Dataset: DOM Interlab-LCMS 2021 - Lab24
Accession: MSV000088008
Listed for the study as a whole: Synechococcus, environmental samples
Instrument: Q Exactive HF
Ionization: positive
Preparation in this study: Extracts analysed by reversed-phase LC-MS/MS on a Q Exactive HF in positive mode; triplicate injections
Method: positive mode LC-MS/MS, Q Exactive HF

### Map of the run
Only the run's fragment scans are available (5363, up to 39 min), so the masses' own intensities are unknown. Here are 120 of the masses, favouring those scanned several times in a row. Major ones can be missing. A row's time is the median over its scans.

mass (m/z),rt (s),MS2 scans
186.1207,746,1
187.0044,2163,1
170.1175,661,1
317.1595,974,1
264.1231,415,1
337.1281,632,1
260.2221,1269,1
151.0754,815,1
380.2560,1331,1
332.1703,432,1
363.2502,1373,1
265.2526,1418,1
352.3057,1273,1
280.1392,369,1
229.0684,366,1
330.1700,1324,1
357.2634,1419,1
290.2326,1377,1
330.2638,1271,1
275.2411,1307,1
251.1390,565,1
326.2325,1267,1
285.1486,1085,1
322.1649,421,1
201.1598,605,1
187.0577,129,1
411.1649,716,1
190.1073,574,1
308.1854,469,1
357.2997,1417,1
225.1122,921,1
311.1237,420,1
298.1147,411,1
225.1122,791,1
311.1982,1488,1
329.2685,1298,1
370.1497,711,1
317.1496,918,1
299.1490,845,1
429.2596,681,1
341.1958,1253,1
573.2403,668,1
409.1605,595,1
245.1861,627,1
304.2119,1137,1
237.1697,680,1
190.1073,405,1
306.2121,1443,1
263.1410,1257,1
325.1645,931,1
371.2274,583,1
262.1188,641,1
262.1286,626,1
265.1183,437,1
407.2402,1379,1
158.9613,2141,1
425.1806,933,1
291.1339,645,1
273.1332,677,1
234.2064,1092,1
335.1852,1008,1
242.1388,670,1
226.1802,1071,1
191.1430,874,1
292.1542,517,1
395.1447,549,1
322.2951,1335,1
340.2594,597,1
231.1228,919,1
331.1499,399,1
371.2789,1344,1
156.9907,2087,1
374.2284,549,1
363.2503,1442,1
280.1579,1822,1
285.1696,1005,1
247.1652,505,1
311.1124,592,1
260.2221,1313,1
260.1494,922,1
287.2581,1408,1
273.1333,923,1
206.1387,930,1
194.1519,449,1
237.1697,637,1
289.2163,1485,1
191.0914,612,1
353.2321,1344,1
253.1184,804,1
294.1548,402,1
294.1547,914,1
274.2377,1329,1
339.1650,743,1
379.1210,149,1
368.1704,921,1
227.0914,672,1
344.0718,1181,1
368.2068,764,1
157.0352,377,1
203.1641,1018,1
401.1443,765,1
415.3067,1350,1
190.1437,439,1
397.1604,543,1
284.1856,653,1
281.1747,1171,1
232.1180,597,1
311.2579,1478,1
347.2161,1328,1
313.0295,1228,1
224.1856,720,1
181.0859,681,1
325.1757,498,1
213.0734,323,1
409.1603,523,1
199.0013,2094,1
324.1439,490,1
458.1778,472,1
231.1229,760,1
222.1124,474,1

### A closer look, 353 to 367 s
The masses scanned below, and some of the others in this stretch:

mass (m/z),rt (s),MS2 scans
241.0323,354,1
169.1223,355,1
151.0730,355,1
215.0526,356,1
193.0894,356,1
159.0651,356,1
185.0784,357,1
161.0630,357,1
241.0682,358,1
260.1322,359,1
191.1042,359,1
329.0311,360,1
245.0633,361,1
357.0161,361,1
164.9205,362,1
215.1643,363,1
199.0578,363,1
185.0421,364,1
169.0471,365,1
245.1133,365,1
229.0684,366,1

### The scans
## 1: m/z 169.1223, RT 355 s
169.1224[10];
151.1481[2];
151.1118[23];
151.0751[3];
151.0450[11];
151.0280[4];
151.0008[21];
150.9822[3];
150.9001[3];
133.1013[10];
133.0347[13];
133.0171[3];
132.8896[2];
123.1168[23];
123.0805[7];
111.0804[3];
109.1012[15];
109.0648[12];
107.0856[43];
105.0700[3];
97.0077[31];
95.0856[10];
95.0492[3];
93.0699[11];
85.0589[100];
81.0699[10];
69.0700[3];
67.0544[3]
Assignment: Ion C10H17O2+, likely [M+H]+ of C10H16O2; structure open.

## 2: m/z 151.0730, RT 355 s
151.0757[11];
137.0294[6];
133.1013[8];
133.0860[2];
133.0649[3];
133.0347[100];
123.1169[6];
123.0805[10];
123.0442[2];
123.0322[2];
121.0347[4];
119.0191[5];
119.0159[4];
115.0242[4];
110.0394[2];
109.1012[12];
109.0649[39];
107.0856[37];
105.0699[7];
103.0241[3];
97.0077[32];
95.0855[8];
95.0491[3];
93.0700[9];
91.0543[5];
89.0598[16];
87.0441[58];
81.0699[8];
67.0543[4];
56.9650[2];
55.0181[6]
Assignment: Composition C9H11O2+; not identified further.

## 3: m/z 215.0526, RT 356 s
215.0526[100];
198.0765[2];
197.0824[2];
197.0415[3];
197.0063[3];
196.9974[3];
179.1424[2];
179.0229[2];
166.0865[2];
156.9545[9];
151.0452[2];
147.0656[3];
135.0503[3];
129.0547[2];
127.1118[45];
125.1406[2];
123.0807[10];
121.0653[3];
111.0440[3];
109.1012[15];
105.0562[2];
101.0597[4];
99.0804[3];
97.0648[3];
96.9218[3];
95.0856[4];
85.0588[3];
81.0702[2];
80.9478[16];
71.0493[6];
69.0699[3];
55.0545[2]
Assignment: Ion formula probably C7H12NaO6+.

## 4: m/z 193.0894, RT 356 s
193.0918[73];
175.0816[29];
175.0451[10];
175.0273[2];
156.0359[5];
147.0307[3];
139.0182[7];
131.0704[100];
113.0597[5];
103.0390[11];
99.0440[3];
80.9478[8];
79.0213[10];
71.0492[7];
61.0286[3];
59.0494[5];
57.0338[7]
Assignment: Candidate ion formulas, none certain: C8H17O3S+ 0.82. The first would be C8H16O3S as [M+H]+. Assuming C8H17O3S+: fragments: 131.0704 C6H11O3+, 113.0597 C6H9O2+, 103.0390 C4H7O3+, 79.0213 C2H7OS+, 71.0492 C4H7O+, 59.0494 C3H7O+, 57.0338 C3H5O+.

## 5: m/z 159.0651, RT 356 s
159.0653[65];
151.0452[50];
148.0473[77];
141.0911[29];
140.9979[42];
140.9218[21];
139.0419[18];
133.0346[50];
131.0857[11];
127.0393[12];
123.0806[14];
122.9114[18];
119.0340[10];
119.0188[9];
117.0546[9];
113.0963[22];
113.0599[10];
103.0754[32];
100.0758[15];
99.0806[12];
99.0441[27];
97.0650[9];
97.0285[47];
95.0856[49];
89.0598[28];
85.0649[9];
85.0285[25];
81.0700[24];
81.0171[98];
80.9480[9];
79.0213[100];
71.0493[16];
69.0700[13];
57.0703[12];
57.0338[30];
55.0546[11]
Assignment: Ion C7H11O4+, likely [M+H]+ of C7H10O4; structure open.

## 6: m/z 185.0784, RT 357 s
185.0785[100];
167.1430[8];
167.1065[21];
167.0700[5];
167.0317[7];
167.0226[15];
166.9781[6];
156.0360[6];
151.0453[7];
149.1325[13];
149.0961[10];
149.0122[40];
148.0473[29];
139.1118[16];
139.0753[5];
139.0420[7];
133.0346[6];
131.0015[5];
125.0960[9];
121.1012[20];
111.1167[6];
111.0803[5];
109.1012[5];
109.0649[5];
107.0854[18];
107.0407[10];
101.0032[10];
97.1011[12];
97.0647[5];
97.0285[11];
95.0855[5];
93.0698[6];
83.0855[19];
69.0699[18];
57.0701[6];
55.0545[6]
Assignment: Ion formula probably C7H14NaO4+.

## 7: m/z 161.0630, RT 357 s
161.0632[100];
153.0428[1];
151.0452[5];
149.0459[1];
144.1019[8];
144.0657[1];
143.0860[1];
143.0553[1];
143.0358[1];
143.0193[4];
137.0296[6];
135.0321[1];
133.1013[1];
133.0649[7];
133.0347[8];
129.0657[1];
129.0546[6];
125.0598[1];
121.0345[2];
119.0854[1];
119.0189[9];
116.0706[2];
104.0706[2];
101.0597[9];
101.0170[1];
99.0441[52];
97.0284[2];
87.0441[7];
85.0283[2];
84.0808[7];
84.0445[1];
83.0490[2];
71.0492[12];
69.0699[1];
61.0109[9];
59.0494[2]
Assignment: Small ions: 101.0597 C5H9O2+, 99.0441 C5H7O2+, 87.0441 C4H7O2+, 84.0808 C5H10N+, 71.0492 C4H7O+.

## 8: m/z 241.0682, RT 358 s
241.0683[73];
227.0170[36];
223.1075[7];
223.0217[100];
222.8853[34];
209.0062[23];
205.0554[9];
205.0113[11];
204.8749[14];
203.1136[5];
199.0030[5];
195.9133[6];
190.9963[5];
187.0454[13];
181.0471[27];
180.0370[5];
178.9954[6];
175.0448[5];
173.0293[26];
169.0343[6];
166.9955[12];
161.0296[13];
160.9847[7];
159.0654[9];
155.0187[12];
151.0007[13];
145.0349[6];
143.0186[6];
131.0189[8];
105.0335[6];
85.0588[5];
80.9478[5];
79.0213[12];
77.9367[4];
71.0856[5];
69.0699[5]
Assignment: Composition C9H14NaO6+; not identified further.

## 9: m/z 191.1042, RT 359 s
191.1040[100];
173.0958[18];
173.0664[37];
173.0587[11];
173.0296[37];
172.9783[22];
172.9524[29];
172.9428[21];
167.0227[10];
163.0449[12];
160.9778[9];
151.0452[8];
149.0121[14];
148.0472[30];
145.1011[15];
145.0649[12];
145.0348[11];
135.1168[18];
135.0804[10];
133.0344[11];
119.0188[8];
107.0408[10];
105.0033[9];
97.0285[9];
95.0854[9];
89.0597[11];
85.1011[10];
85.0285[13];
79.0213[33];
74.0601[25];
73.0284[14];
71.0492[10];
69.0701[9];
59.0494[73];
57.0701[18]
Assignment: Ion formula probably C10H16NaO2+. This scan alone may not settle the call.

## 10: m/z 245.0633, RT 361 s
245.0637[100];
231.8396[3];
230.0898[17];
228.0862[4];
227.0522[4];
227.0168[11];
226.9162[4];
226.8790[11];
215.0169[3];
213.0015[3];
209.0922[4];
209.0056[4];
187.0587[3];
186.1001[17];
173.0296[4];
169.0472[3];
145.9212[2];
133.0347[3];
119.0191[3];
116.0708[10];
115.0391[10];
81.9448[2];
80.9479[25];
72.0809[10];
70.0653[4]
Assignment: Precursor loses H2O to 227.0522. Small ions: 115.0391 C5H7O3+, 70.0653 C4H8N+.

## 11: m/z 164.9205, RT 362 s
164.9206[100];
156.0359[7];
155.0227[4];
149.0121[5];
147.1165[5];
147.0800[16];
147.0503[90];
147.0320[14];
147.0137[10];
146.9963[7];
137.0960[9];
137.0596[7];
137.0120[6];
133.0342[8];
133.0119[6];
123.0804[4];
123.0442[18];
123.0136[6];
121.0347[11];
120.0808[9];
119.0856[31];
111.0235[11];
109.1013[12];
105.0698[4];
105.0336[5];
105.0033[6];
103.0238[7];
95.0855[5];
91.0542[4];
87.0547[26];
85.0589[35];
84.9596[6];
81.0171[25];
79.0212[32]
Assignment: No confident match or formula.

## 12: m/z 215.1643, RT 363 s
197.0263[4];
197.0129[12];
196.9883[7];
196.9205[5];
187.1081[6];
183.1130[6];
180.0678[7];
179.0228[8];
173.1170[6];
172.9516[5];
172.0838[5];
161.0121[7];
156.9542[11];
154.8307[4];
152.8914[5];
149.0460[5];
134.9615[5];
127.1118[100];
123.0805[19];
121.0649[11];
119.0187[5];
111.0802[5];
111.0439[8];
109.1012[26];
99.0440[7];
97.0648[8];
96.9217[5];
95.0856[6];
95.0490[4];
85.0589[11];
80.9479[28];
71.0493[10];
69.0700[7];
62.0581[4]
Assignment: Ion formula probably C12H23O3+.
Fragment ions:
69.0700 C5H9+
71.0493 C4H7O+
95.0490 C6H7O+
95.0856 C7H11+
97.0648 C6H9O+
99.0440 C5H7O2+
109.1012 C8H13+
111.0439 C6H7O2+
111.0802 C7H11O+
127.1118 C8H15O+ (loss of C4H8O2)
173.1170 C9H17O3+ (loss of C3H6)

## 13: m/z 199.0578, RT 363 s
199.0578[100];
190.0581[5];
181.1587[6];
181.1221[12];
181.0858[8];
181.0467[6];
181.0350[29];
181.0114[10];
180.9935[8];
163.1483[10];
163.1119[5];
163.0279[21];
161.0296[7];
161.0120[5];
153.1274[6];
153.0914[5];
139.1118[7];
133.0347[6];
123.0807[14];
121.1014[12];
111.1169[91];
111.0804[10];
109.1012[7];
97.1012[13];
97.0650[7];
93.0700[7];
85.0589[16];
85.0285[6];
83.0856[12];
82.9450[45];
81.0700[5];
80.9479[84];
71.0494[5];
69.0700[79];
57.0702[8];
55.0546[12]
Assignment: Ion formula probably C7H12NaO5+. Much of the strong signal is not assigned to this ion.

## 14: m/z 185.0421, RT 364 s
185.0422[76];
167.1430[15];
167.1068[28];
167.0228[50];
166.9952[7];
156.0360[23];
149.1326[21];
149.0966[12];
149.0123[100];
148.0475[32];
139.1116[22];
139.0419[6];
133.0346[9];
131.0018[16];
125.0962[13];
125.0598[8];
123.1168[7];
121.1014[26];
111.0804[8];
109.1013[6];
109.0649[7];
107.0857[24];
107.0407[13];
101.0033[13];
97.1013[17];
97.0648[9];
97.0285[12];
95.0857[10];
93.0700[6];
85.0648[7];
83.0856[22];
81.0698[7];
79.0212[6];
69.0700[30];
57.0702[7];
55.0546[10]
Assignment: Ion formula probably C6H10NaO5+.

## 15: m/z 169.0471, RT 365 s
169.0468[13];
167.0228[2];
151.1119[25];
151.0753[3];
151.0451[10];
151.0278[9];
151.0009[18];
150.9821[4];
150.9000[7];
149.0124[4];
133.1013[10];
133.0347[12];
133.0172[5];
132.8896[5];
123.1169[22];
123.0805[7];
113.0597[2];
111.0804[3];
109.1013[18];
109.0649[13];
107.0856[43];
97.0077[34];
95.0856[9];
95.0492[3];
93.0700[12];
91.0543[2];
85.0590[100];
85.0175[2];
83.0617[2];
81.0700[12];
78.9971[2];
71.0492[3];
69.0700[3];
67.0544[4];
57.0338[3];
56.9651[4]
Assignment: Ion formula probably C6H10NaO4+. Much of the strong signal is not assigned to this ion.

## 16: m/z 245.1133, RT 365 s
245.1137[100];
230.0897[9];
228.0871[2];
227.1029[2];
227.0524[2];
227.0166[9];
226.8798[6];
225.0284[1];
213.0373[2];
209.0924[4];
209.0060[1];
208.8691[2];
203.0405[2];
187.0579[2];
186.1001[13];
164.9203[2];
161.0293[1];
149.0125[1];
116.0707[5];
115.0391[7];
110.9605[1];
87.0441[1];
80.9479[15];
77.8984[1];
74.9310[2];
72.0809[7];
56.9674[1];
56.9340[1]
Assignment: Composition C10H17N2O5+; not identified further. Likely class: Carboxylic acids and derivatives.
Fragment ions:
72.0809 C4H10N+
87.0441 C4H7O2+
115.0391 C5H7O3+
116.0707 C5H10NO2+
209.0924 C10H13N2O3+ (loss of 2 H2O)
227.1029 C10H15N2O4+ (loss of H2O)
228.0871 C10H14NO5+ (loss of NH3)
230.0897 C9H14N2O5+•
245.1137 precursor

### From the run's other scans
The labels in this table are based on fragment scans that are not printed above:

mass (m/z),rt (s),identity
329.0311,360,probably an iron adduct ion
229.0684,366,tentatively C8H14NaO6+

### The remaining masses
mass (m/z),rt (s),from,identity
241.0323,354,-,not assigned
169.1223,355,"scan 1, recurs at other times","probably C10H16O2 [M+H]+ (perhaps background, or a peak's tail)"
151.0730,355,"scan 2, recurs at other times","probably C9H11O2+ (perhaps background, or a peak's tail)"
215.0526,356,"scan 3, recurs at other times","tentatively C7H12NaO6+ (perhaps background, or a peak's tail)"
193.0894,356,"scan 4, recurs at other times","not assigned (perhaps background, or a peak's tail)"
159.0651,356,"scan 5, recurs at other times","probably C7H10O4 [M+H]+ (perhaps background, or a peak's tail)"
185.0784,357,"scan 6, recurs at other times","tentatively C7H14NaO4+ (perhaps background, or a peak's tail)"
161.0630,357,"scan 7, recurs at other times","not assigned (perhaps background, or a peak's tail)"
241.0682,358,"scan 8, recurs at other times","probably C9H14NaO6+ (perhaps background, or a peak's tail)"
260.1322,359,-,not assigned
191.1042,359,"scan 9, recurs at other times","tentatively C10H16NaO2+ (perhaps background, or a peak's tail)"
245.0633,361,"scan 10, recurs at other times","not assigned (perhaps background, or a peak's tail)"
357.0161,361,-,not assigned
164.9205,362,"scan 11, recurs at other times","not assigned (perhaps background, or a peak's tail)"
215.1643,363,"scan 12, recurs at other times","tentatively C12H23O3+ (perhaps background, or a peak's tail)"
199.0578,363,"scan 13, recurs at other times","tentatively C7H12NaO5+ (the spectrum may be mixed) (perhaps background, or a peak's tail)"
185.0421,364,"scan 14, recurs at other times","tentatively C6H10NaO5+ (perhaps background, or a peak's tail)"
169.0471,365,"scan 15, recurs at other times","tentatively C6H10NaO4+ (the spectrum may be mixed) (perhaps background, or a peak's tail)"
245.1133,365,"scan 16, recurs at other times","C10H17N2O5+ (perhaps background, or a peak's tail)"